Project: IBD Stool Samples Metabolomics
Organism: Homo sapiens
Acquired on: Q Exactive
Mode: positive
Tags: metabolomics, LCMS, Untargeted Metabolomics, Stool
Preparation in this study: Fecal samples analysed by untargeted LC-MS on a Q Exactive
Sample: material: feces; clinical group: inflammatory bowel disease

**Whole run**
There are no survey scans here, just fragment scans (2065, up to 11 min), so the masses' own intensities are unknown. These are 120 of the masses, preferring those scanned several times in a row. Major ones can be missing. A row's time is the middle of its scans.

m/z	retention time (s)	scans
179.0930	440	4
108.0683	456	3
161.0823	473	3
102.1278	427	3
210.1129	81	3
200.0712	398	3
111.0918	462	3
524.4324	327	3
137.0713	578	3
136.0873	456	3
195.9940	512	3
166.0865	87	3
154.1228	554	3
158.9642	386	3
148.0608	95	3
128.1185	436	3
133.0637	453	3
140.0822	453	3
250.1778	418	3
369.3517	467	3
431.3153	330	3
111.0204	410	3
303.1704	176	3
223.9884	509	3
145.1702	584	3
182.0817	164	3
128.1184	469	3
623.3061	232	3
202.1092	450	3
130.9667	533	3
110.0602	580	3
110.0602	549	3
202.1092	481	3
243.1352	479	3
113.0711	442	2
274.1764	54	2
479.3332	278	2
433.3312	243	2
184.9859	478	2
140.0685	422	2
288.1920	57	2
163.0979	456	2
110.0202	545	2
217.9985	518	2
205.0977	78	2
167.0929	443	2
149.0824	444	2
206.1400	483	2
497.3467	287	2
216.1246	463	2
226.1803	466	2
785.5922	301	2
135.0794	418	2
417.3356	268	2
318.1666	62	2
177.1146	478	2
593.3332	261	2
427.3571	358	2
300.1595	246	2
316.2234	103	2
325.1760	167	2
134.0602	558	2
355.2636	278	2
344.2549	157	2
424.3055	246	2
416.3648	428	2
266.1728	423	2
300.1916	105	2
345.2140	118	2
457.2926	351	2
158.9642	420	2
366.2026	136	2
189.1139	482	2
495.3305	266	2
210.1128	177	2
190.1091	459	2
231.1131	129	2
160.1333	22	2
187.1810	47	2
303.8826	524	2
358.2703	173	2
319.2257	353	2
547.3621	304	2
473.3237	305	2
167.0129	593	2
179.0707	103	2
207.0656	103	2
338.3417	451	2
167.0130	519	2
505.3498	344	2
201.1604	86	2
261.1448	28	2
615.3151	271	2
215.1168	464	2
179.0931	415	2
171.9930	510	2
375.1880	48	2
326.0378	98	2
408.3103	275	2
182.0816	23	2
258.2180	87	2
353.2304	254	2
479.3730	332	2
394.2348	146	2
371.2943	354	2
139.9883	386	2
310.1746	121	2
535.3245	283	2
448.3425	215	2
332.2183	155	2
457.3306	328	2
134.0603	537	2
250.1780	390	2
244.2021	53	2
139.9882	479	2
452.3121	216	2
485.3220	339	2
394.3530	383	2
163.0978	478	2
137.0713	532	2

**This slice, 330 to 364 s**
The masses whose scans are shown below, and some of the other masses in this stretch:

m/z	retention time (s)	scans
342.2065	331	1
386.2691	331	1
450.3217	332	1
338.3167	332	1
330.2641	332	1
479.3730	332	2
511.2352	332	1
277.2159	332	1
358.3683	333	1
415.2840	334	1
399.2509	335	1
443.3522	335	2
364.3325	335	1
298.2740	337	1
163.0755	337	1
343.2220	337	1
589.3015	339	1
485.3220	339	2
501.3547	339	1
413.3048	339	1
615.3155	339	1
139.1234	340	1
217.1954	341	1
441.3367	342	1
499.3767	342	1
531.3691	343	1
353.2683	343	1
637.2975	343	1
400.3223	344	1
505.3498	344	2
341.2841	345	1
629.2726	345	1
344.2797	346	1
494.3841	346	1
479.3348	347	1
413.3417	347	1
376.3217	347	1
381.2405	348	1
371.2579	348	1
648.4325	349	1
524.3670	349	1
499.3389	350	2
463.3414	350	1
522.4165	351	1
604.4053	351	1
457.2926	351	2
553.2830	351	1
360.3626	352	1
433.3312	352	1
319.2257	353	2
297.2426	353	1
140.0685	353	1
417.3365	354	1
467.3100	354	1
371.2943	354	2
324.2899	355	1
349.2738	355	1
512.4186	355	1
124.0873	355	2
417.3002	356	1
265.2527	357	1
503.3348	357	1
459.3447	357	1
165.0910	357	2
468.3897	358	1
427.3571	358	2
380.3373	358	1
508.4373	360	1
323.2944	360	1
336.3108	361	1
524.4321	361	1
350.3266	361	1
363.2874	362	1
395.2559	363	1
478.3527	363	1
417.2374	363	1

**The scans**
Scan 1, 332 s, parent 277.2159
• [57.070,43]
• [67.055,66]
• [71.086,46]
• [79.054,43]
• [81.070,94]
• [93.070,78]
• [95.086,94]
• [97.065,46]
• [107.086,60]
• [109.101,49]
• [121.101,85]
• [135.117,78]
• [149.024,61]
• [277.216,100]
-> Ion formula C18H29O2+; adduct and structure open. Likely class: Fatty Acyls.
Peak assignments: 277.216 precursor | 135.117 C10H15+ (C8H14O2 lost) | 121.101 C9H13+ (C9H16O2 lost) | 109.101 C8H13+ (C10H16O2 lost) | 107.086 C8H11+ (C10H18O2 lost) | 97.065 C6H9O+ (C12H20O lost) | 95.086 C7H11+ (C11H18O2 lost) | 93.070 C7H9+ (C11H20O2 lost) | 81.070 C6H9+ (C12H20O2 lost) | 79.054 C6H7+ (C12H22O2 lost) | 71.086 C5H11+ | 67.055 C5H7+ | 57.070 C4H9+

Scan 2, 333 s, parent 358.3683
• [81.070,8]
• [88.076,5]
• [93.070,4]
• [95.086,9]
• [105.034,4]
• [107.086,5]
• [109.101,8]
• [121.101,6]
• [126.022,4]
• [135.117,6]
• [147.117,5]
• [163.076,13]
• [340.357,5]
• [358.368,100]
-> Tentative composition C22H48NO2+.
Peak assignments: 358.368 precursor | 340.357 C22H46NO+ (H2O lost) | 135.117 C10H15+ | 121.101 C9H13+ | 109.101 C8H13+ | 107.086 C8H11+ | 95.086 C7H11+ | 93.070 C7H9+ | 88.076 C4H10NO+ | 81.070 C6H9+

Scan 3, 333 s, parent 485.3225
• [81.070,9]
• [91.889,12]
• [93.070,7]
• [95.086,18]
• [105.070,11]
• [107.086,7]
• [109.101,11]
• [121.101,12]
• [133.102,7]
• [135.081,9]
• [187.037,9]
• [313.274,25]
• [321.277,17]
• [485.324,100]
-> By mass alone: 135.081 C9H11O+, 133.102 C10H13+, 121.101 C9H13+, 109.101 C8H13+, 107.086 C8H11+, 105.070 C8H9+, 95.086 C7H11+, 93.070 C7H9+, 81.070 C6H9+. No confident formula. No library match.

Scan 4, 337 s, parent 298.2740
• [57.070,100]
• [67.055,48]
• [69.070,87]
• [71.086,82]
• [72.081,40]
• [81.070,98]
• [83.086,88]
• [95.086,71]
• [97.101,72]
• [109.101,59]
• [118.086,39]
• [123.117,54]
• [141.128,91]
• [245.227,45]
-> Ion formula C18H36NO2+; adduct and structure open. Likely class: Fatty Acyls.
Peak assignments: 245.227 C18H29+ (2 H2O + NH3 lost) | 141.128 C9H17O+ (C9H19NO lost) | 123.117 C9H15+ (C9H21NO2 lost) | 118.086 C5H12NO2+ (C13H24 lost) | 109.101 C8H13+ (C10H23NO2 lost) | 97.101 C7H13+ | 95.086 C7H11+ | 83.086 C6H11+ | 81.070 C6H9+ | 72.081 C4H10N+ | 71.086 C5H11+ | 69.070 C5H9+ | 67.055 C5H7+ | 57.070 C4H9+

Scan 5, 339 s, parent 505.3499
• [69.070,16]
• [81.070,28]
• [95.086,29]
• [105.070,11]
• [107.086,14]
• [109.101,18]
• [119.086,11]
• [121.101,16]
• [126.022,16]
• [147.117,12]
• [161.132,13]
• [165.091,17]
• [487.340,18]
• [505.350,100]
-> Neutral losses: H2O to 487.340. By mass alone: 161.132 C12H17+, 147.117 C11H15+, 121.101 C9H13+, 119.086 C9H11+, 109.101 C8H13+, 107.086 C8H11+, 105.070 C8H9+, 95.086 C7H11+, 81.070 C6H9+, 69.070 C5H9+. No confident formula. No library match.

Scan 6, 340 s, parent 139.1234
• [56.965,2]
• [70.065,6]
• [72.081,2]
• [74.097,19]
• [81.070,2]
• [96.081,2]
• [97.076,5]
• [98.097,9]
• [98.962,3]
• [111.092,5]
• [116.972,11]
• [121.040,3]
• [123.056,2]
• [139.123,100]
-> Tentative composition C8H15N2+. This scan alone may not settle the call.
Peak assignments: 139.123 precursor | 111.092 C6H11N2+ (C2H4 lost) | 98.097 C6H12N+ (C2H3N lost) | 97.076 C5H9N2+ (C3H6 lost) | 96.081 C6H10N+ (C2H5N lost) | 81.070 C6H9+ (C2H6N2 lost) | 74.097 C4H12N+ (C4H3N lost) | 72.081 C4H10N+ (C4H5N lost) | 70.065 C4H8N+ (C4H7N lost)

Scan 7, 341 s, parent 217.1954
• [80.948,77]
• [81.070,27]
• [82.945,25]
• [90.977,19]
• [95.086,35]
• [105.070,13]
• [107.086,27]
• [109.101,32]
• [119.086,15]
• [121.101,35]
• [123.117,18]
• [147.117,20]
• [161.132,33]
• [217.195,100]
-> Ion formula C16H25+; adduct and structure open.
Peak assignments: 217.195 precursor | 161.132 C12H17+ (C4H8 lost) | 147.117 C11H15+ (C5H10 lost) | 123.117 C9H15+ (C7H10 lost) | 121.101 C9H13+ (C7H12 lost) | 119.086 C9H11+ (C7H14 lost) | 109.101 C8H13+ (C8H12 lost) | 107.086 C8H11+ (C8H14 lost) | 105.070 C8H9+ (C8H16 lost) | 95.086 C7H11+ (C9H14 lost) | 81.070 C6H9+ (C10H16 lost)

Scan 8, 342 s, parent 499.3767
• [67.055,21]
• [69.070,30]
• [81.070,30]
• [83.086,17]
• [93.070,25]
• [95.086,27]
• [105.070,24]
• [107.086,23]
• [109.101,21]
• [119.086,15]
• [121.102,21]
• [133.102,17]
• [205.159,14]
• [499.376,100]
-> Tentative composition C30H52NaO4+.
Peak assignments: 499.376 precursor | 205.159 C14H21O+ | 133.102 C10H13+ | 121.102 C9H13+ | 119.086 C9H11+ | 109.101 C8H13+ | 107.086 C8H11+ | 105.070 C8H9+ | 95.086 C7H11+ | 93.070 C7H9+ | 83.086 C6H11+ | 81.070 C6H9+ | 69.070 C5H9+ | 67.055 C5H7+

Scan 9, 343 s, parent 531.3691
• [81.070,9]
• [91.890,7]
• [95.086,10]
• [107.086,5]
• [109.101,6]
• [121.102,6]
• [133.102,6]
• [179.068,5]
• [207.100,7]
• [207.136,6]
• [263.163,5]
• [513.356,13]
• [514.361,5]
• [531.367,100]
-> Tentative composition C32H51O6+.

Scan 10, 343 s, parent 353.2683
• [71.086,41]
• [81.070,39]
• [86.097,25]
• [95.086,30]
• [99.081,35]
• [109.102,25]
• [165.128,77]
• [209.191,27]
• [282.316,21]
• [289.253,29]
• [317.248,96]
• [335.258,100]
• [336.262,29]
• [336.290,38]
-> Neutral losses: H2O to 335.258, 2 H2O to 317.248, CH2O2 + H2O to 289.253. By mass alone: 165.128 C11H17O+, 109.102 C8H13+, 99.081 C6H11O+, 95.086 C7H11+, 86.097 C5H12N+, 81.070 C6H9+, 71.086 C5H11+. Often a marker: 86.097 (leucine or isoleucine immonium); isomers are possible. No confident formula. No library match.

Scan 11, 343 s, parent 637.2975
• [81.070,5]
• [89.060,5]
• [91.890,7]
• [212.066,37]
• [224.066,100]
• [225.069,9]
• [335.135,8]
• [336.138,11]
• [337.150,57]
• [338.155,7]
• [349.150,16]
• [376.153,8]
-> By mass alone: 89.060 C4H9O2+, 81.070 C6H9+. No confident formula. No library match.

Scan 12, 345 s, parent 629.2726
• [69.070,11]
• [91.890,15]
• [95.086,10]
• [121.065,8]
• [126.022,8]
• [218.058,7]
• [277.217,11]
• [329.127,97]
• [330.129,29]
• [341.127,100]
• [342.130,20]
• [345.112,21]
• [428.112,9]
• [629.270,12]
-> By mass alone: 121.065 C8H9O+, 95.086 C7H11+, 69.070 C5H9+. No confident formula. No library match.

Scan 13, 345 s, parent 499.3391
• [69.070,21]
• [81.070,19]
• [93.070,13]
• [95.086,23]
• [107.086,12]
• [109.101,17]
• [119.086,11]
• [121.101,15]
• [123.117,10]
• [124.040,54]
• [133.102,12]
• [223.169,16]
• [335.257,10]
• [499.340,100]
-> Likely formula C29H48O5 ([M+Na]+, ion C29H48NaO5+). Likely class: Prenol lipids. This ion alone may not settle the call.
Peak assignments: 499.340 precursor | 335.257 C19H36NaO3+ (C10H12O2 lost) | 223.169 C14H23O2+ | 133.102 C10H13+ | 123.117 C9H15+ | 121.101 C9H13+ | 119.086 C9H11+ | 109.101 C8H13+ | 107.086 C8H11+ | 95.086 C7H11+ | 93.070 C7H9+ | 81.070 C6H9+ | 69.070 C5H9+

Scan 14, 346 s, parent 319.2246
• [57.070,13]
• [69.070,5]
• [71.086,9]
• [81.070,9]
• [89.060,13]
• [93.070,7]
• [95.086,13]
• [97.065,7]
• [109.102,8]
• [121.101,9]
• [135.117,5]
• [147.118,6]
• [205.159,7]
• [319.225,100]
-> Tentative composition C18H32NaO3+. This ion alone may not settle the call.
Peak assignments: 319.225 precursor | 205.159 C14H21O+ | 147.118 C11H15+ | 135.117 C10H15+ (C8H17NaO3 lost) | 121.101 C9H13+ (C9H19NaO3 lost) | 109.102 C8H13+ | 97.065 C6H9O+ | 95.086 C7H11+ | 93.070 C7H9+ | 81.070 C6H9+ | 71.086 C5H11+ | 69.070 C5H9+ | 57.070 C4H9+

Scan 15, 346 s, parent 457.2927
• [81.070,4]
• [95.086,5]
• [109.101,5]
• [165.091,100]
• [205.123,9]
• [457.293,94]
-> Likely formula C26H42O5 ([M+Na]+, ion C26H42NaO5+).
Peak assignments: 457.293 precursor | 205.123 C13H17O2+ | 165.091 C10H13O2+ | 109.101 C8H13+ | 95.086 C7H11+ | 81.070 C6H9+

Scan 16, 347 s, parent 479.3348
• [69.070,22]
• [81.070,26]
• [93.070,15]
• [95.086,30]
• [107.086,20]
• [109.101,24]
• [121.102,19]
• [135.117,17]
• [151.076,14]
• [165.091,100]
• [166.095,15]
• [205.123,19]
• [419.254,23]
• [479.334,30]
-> Likely formula C28H46O6 ([M+H]+, ion C28H47O6+).
Peak assignments: 479.334 precursor | 205.123 C13H17O2+ | 165.091 C10H13O2+ | 151.076 C9H11O2+ | 135.117 C10H15+ | 121.102 C9H13+ | 109.101 C8H13+ | 107.086 C8H11+ | 95.086 C7H11+ | 93.070 C7H9+ | 81.070 C6H9+ | 69.070 C5H9+

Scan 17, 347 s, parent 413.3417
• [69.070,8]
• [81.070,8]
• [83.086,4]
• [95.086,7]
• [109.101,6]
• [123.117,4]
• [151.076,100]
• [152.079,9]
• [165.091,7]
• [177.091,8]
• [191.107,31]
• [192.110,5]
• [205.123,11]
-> [M+H]+ of C28H44O2; a weak lead is CC(C)=CCCC(C)CCCC(C)=CCCC1(C)CCc2cc(O)c(C)c(C)c2O1 or something close to it. Likely class: Prenol lipids.
Peak assignments: 205.123 C13H17O2+ | 191.107 C12H15O2+ | 177.091 C11H13O2+ | 165.091 C10H13O2+ | 151.076 C9H11O2+ | 123.117 C9H15+ | 109.101 C8H13+ | 95.086 C7H11+ | 83.086 C6H11+ | 81.070 C6H9+ | 69.070 C5H9+
Ranked candidates for C28H44O2 [M+H]+: CC(C)=CCCC(C)CCCC(C)=CCCC1(C)CCc2cc(O)c(C)c(C)c2O1 0.31 | CC(=CCCC1(C)CCc2c(C)c(O)cc(C)c2O1)CCC=C(C)CCCC(C)C 0.18 | C=CC(C(C)CCC=C(C)CCCC(C)C)C1(C)CCc2c(C)c(O)cc(C)c2O1 0.04 | not listed 0.47

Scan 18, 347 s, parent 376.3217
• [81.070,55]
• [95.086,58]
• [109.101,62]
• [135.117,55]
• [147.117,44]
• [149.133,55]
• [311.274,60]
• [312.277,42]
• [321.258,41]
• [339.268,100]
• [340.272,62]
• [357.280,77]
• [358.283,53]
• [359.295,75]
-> Ion formula C24H42NO2+; adduct and structure open. Likely class: Steroids and steroid derivatives. This scan alone may not settle the call.
Peak assignments: 359.295 C24H39O2+ (NH3 lost) | 311.274 C23H35+ | 149.133 C11H17+ | 147.117 C11H15+ | 135.117 C10H15+ | 109.101 C8H13+ | 95.086 C7H11+ | 81.070 C6H9+

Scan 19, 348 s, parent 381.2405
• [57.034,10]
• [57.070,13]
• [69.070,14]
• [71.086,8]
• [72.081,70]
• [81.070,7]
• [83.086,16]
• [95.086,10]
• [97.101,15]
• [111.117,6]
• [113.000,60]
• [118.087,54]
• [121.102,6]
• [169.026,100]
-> Tentative composition C18H38O6P+. This ion alone may not settle the call.
Peak assignments: 169.026 C4H10O5P+ | 121.102 C9H13+ | 113.000 CH6O4P+ | 111.117 C8H15+ | 97.101 C7H13+ | 95.086 C7H11+ | 83.086 C6H11+ | 81.070 C6H9+ | 71.086 C5H11+ | 69.070 C5H9+ | 57.070 C4H9+ | 57.034 C3H5O+

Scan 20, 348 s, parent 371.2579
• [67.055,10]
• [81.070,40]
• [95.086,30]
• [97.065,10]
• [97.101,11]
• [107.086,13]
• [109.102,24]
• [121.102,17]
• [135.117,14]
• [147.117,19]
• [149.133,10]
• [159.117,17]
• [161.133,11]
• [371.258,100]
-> [M+H-H2O]+ of C24H36O4; best candidate, uncertain: Bolandiol dipropionate, CCC(=O)OC1C=C2CCC3C(CCC4(C)C(OC(=O)CC)CCC34)C2CC1.
Peak assignments: 371.258 precursor | 161.133 C12H17+ | 159.117 C12H15+ | 149.133 C11H17+ | 147.117 C11H15+ | 135.117 C10H15+ | 121.102 C9H13+ | 109.102 C8H13+ | 107.086 C8H11+ | 97.101 C7H13+ | 97.065 C6H9O+ | 95.086 C7H11+ | 81.070 C6H9+ | 67.055 C5H7+
Ranked candidates for C24H36O4 [M+H-H2O]+: Bolandiol dipropionate, CCC(=O)OC1C=C2CCC3C(CCC4(C)C(OC(=O)CC)CCC34)C2CC1 0.69 | not listed 0.31

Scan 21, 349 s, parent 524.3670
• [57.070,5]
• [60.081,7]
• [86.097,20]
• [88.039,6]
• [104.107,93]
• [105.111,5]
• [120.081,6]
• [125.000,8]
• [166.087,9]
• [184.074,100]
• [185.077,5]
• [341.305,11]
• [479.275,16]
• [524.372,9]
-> By mass alone: 166.087 C9H12NO2+, 120.081 C8H10N+, 104.107 C5H14NO+, 88.039 C3H6NO2+, 86.097 C5H12N+, 60.081 C3H10N+. Often a marker: 104.107 (choline); isomers are possible. No confident formula. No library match.

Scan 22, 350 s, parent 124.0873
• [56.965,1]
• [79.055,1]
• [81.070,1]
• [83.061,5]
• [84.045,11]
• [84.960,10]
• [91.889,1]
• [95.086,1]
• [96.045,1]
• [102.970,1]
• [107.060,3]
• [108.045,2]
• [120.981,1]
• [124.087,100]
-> Tentative composition C6H10N3+. The call may need more than this one scan.

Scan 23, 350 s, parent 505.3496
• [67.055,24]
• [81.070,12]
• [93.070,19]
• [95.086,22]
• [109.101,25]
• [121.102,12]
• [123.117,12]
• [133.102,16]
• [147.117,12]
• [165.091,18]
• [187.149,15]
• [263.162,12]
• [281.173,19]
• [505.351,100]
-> By mass alone: 165.091 C10H13O2+, 147.117 C11H15+, 133.102 C10H13+, 123.117 C9H15+, 121.102 C9H13+, 109.101 C8H13+, 95.086 C7H11+, 93.070 C7H9+, 81.070 C6H9+, 67.055 C5H7+. Tentative formulas, best first: C26H53N2O3S2+, score 0.15. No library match.

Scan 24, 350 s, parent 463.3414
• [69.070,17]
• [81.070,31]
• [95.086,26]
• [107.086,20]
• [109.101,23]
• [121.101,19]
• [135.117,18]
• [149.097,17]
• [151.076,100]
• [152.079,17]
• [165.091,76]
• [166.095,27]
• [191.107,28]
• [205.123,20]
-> Tentative composition C28H47O5+. This scan alone may not settle the call.
Peak assignments: 205.123 C13H17O2+ | 191.107 C12H15O2+ | 165.091 C10H13O2+ | 151.076 C9H11O2+ | 149.097 C10H13O+ | 135.117 C10H15+ | 121.101 C9H13+ | 109.101 C8H13+ | 107.086 C8H11+ | 95.086 C7H11+ | 81.070 C6H9+ | 69.070 C5H9+

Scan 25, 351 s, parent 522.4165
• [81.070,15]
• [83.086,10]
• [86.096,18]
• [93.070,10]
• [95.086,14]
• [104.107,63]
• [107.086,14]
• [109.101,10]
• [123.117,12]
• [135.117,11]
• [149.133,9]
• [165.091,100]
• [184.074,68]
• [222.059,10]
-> By mass alone: 149.133 C11H17+, 135.117 C10H15+, 123.117 C9H15+, 109.101 C8H13+, 107.086 C8H11+, 104.107 C5H14NO+, 95.086 C7H11+, 93.070 C7H9+, 86.096 C5H12N+, 83.086 C6H11+, 81.070 C6H9+. Often a marker: 104.107 (choline); isomers are possible. No confident formula. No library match.

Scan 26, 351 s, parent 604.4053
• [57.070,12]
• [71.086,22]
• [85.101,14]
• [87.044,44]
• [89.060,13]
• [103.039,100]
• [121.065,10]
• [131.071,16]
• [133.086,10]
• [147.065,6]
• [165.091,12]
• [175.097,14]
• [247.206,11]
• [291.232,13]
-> [M+NH4]+ of C31H54O10; a weak lead is CCCCCCCCCc1ccc(OCCOCCOCCOCCOCCOCCOCCOCC(=O)O)cc1 or something close to it. Likely class: Phenol ethers.
Peak assignments: 291.232 C19H31O2+ | 247.206 C17H27O+ | 175.097 C8H15O4+ | 165.091 C10H13O2+ | 147.065 C6H11O4+ | 133.086 C6H13O3+ | 131.071 C6H11O3+ | 121.065 C8H9O+ | 103.039 C4H7O3+ | 89.060 C4H9O2+ | 87.044 C4H7O2+ | 85.101 C6H13+ | 71.086 C5H11+ | 57.070 C4H9+
Ranked candidates for C31H54O10 [M+NH4]+: CCCCCCCCCc1ccc(OCCOCCOCCOCCOCCOCCOCCOCC(=O)O)cc1 0.39 | CCC(C)CCC(CC)c1ccc(OCCOCCOCCOCCOCCOCCOCCOCC(=O)O)cc1 0.05 | CCCCCCC(C)(C)c1ccc(OCCOCCOCCOCCOCCOCCOCCOCC(=O)O)cc1 (in silico) 0.03 | not listed 0.53

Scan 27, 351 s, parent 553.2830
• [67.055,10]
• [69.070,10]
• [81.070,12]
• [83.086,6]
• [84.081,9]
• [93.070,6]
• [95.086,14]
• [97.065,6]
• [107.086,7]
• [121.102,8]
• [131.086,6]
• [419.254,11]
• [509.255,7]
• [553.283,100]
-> By mass alone: 131.086 C10H11+, 121.102 C9H13+, 107.086 C8H11+, 97.065 C6H9O+, 95.086 C7H11+, 93.070 C7H9+, 84.081 C5H10N+, 83.086 C6H11+, 81.070 C6H9+, 69.070 C5H9+, 67.055 C5H7+. Often a marker: 84.081 (lysine or pipecolate immonium); isomers are possible. No confident formula. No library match.

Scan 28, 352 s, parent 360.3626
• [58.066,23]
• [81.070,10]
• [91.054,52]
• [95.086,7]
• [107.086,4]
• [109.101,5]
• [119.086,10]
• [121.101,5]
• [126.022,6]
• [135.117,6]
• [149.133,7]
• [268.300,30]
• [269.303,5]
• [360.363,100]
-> Ion formula C25H46N+; adduct and structure open. Likely class: Benzene and substituted derivatives. This scan alone may not settle the call.
Peak assignments: 360.363 precursor | 268.300 C18H38N+ (C7H8 lost) | 149.133 C11H17+ | 135.117 C10H15+ | 121.101 C9H13+ | 119.086 C9H11+ | 109.101 C8H13+ | 107.086 C8H11+ | 95.086 C7H11+ | 91.054 C7H7+ | 81.070 C6H9+ | 58.066 C3H8N+

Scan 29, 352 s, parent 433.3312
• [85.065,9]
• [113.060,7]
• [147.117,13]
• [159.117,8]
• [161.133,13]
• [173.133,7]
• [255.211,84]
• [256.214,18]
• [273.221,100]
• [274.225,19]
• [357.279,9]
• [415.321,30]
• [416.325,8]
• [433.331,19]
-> [M+H]+ of C27H44O4; a weak lead is Barbourgenin, CC1C2C(CC3C4CCC5CC(O)CCC5(C)C4CCC32C)OC12CCC(CO)CO2 or something close to it.
Peak assignments: 433.331 precursor | 415.321 C27H43O3+ (H2O lost) | 357.279 C24H37O2+ (C3H8O2 lost) | 273.221 C19H29O+ (C8H16O3 lost) | 255.211 C19H27+ (C8H18O4 lost) | 173.133 C13H17+ | 161.133 C12H17+ | 159.117 C12H15+ | 147.117 C11H15+ | 113.060 C6H9O2+ | 85.065 C5H9O+

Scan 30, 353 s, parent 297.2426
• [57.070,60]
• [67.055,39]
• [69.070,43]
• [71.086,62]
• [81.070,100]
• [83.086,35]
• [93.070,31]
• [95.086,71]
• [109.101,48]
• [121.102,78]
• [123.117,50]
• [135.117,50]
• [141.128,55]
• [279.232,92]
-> A weak lead: FA 18:2;O, C18H32O3, [M+H]+.
Peak assignments: 279.232 C18H31O2+ (H2O lost) | 141.128 C9H17O+ (C9H16O2 lost) | 135.117 C10H15+ (C8H18O3 lost) | 123.117 C9H15+ (C9H18O3 lost) | 121.102 C9H13+ (C9H20O3 lost) | 109.101 C8H13+ (C10H20O3 lost) | 95.086 C7H11+ | 93.070 C7H9+ | 83.086 C6H11+ | 81.070 C6H9+ | 71.086 C5H11+ | 69.070 C5H9+ | 67.055 C5H7+ | 57.070 C4H9+

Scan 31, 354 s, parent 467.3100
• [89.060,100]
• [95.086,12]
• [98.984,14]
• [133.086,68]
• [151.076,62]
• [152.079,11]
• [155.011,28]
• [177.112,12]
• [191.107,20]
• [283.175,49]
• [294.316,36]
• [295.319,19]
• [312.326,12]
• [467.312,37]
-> By mass alone: 151.076 C9H11O2+, 133.086 C6H13O3+, 95.086 C7H11+, 89.060 C4H9O2+. Often a marker: 133.086 (polyethylene glycol unit), 89.060 (polyethylene glycol unit); isomers are possible. No confident formula. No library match.

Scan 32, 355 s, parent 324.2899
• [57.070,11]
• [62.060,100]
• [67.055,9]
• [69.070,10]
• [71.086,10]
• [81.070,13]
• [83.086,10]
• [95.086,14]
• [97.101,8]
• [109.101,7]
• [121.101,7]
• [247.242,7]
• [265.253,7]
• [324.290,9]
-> Probably NAE 18:2, C20H37NO2, as [M+H]+.
Peak assignments: 324.290 precursor | 265.253 C18H33O+ (C2H5NO lost) | 247.242 C18H31+ (C2H7NO2 lost) | 121.101 C9H13+ | 109.101 C8H13+ | 97.101 C7H13+ | 95.086 C7H11+ | 83.086 C6H11+ | 81.070 C6H9+ | 71.086 C5H11+ | 69.070 C5H9+ | 67.055 C5H7+ | 62.060 C2H8NO+ | 57.070 C4H9+

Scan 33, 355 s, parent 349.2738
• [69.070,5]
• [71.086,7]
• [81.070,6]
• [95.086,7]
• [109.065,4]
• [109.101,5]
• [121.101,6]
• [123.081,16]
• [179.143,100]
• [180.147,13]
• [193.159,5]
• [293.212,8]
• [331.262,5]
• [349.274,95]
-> [M+H]+ of C22H36O3; a weak lead is 12,15-Epoxy-13,14-dimethyleicosa-10,12,14-trienoic acid, CCCCCc1oc(C=CCCCCCCCCC(=O)O)c(C)c1C or something close to it.
Peak assignments: 349.274 precursor | 293.212 C18H29O3+ (C4H8 lost) | 193.159 C13H21O+ (C9H16O2 lost) | 179.143 C12H19O+ (C10H18O2 lost) | 123.081 C8H11O+ | 121.101 C9H13+ | 109.101 C8H13+ | 109.065 C7H9O+ | 95.086 C7H11+ | 81.070 C6H9+ | 71.086 C5H11+ | 69.070 C5H9+
Ranked candidates for C22H36O3 [M+H]+: 12,15-Epoxy-13,14-dimethyleicosa-10,12,14-trienoic acid, CCCCCc1oc(C=CCCCCCCCCC(=O)O)c(C)c1C 0.29 | 10-(4-octylfuran-3-yl)dec-8-enoic acid, CCCCCCCCc1cocc1CC=CCCCCCCC(=O)O 0.04 | not listed 0.67

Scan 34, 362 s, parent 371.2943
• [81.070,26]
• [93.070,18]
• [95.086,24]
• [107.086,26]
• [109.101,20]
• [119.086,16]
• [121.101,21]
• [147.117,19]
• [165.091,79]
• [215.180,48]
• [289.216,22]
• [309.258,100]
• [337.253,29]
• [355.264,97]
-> Tentative composition C25H39O2+.
Peak assignments: 355.264 C24H35O2+ (CH4 lost) | 337.253 C24H33O+ | 309.258 C23H33+ (C2H6O2 lost) | 289.216 C19H29O2+ (C6H10 lost) | 215.180 C16H23+ (C9H16O2 lost) | 165.091 C10H13O2+ | 147.117 C11H15+ | 121.101 C9H13+ | 119.086 C9H11+ | 109.101 C8H13+ | 107.086 C8H11+ | 95.086 C7H11+ | 93.070 C7H9+ | 81.070 C6H9+

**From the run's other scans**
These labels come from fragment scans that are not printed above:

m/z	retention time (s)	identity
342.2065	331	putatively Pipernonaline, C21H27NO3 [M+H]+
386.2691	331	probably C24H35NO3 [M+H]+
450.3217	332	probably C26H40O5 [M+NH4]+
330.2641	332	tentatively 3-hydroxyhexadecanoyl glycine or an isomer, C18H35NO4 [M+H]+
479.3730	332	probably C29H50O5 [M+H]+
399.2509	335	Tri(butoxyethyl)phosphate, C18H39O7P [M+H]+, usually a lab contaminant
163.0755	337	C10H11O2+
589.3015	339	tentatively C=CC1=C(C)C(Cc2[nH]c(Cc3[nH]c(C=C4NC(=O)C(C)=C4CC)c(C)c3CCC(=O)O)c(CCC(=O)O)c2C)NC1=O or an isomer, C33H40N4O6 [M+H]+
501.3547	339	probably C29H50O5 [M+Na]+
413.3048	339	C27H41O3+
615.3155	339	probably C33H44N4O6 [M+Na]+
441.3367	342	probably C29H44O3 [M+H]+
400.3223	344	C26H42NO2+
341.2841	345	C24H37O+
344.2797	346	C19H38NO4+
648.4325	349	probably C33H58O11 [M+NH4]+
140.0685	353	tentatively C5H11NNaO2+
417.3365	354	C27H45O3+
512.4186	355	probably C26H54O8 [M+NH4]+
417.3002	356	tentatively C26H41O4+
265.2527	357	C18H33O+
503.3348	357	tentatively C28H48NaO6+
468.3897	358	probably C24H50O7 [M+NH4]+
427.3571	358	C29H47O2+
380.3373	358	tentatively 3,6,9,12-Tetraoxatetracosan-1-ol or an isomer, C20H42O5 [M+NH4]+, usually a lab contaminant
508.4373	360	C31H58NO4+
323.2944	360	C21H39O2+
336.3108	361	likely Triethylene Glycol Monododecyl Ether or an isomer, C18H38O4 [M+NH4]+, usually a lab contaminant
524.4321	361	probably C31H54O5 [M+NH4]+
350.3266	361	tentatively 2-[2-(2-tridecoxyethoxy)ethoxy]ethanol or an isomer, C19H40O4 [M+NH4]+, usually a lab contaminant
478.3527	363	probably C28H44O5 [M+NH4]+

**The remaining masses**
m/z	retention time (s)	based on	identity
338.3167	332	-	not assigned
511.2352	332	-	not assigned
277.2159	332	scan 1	C18H29O2+
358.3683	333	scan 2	tentatively C22H48NO2+
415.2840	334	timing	probably [M+H-H2O]+ of the molecule that gives 450.3217 (C26H40O5)
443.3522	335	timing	probably [M+H-2H2O]+ of the molecule that gives 479.3730 (C29H50O5)
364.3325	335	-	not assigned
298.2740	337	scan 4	C18H36NO2+
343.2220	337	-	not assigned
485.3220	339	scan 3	not assigned
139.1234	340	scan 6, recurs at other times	tentatively C8H15N2+ (perhaps background, or a peak's tail)
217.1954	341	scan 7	C16H25+
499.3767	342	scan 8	tentatively C30H52NaO4+
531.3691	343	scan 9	tentatively C32H51O6+
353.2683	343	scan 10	not assigned
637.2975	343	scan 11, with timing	probably [M+2Na-H]+ of the molecule that gives 615.3155 (C33H44N4O6)
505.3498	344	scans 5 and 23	not assigned
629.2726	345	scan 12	not assigned
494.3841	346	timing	probably [M+NH4]+ of the molecule that gives 499.3389 (C29H48O5)
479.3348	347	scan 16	probably C28H46O6 [M+H]+
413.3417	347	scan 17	tentatively CC(C)=CCCC(C)CCCC(C)=CCCC1(C)CCc2cc(O)c(C)c(C)c2O1 or an isomer, C28H44O2 [M+H]+
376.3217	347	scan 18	probably C24H42NO2+
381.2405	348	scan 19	tentatively C18H38O6P+
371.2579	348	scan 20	tentatively Bolandiol dipropionate, C24H36O4 [M+H-H2O]+
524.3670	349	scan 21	not assigned
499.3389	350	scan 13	probably C29H48O5 [M+Na]+
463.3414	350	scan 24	tentatively C28H47O5+
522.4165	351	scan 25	not assigned
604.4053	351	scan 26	tentatively CCCCCCCCCc1ccc(OCCOCCOCCOCCOCCOCCOCCOCC(=O)O)cc1 or an isomer, C31H54O10 [M+NH4]+, usually a lab contaminant
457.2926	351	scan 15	probably C26H42O5 [M+Na]+
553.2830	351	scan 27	not assigned
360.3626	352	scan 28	probably C25H46N+
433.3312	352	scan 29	tentatively Barbourgenin or an isomer, C27H44O4 [M+H]+
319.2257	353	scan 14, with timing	probably [M+Na]+ of the molecule that gives 297.2426 (tentatively FA 18:2;O)
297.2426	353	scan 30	tentatively FA 18:2;O, C18H32O3 [M+H]+
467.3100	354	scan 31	not assigned
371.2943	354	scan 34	tentatively C25H39O2+
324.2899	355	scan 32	likely NAE 18:2, C20H37NO2 [M+H]+
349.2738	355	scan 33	tentatively 12,15-Epoxy-13,14-dimethyleicosa-10,12,14-trienoic acid or an isomer, C22H36O3 [M+H]+
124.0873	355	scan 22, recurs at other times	tentatively C6H10N3+ (perhaps background, or a peak's tail)
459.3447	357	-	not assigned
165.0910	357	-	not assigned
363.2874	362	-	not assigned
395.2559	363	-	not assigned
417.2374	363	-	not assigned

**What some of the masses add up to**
- At 332 s, 2 masses probably come from one molecule, C26H40O5: 450.3217 [M+NH4]+ and 415.2840 [M+H-H2O]+.
- At 332 s, 2 masses probably come from one molecule, C29H50O5: 479.3730 [M+H]+ and 443.3522 [M+H-2H2O]+.
- At 339 s, 2 masses probably come from one molecule, C33H44N4O6: 615.3155 [M+Na]+ and 637.2975 [M+2Na-H]+.
- At 350 s, 2 masses probably come from one molecule, C29H48O5: 499.3389 [M+Na]+ and 494.3841 [M+NH4]+.
- At 353 s, 2 masses probably come from one molecule, tentatively FA 18:2;O (C18H32O3): 297.2426 [M+H]+ and 319.2257 [M+Na]+.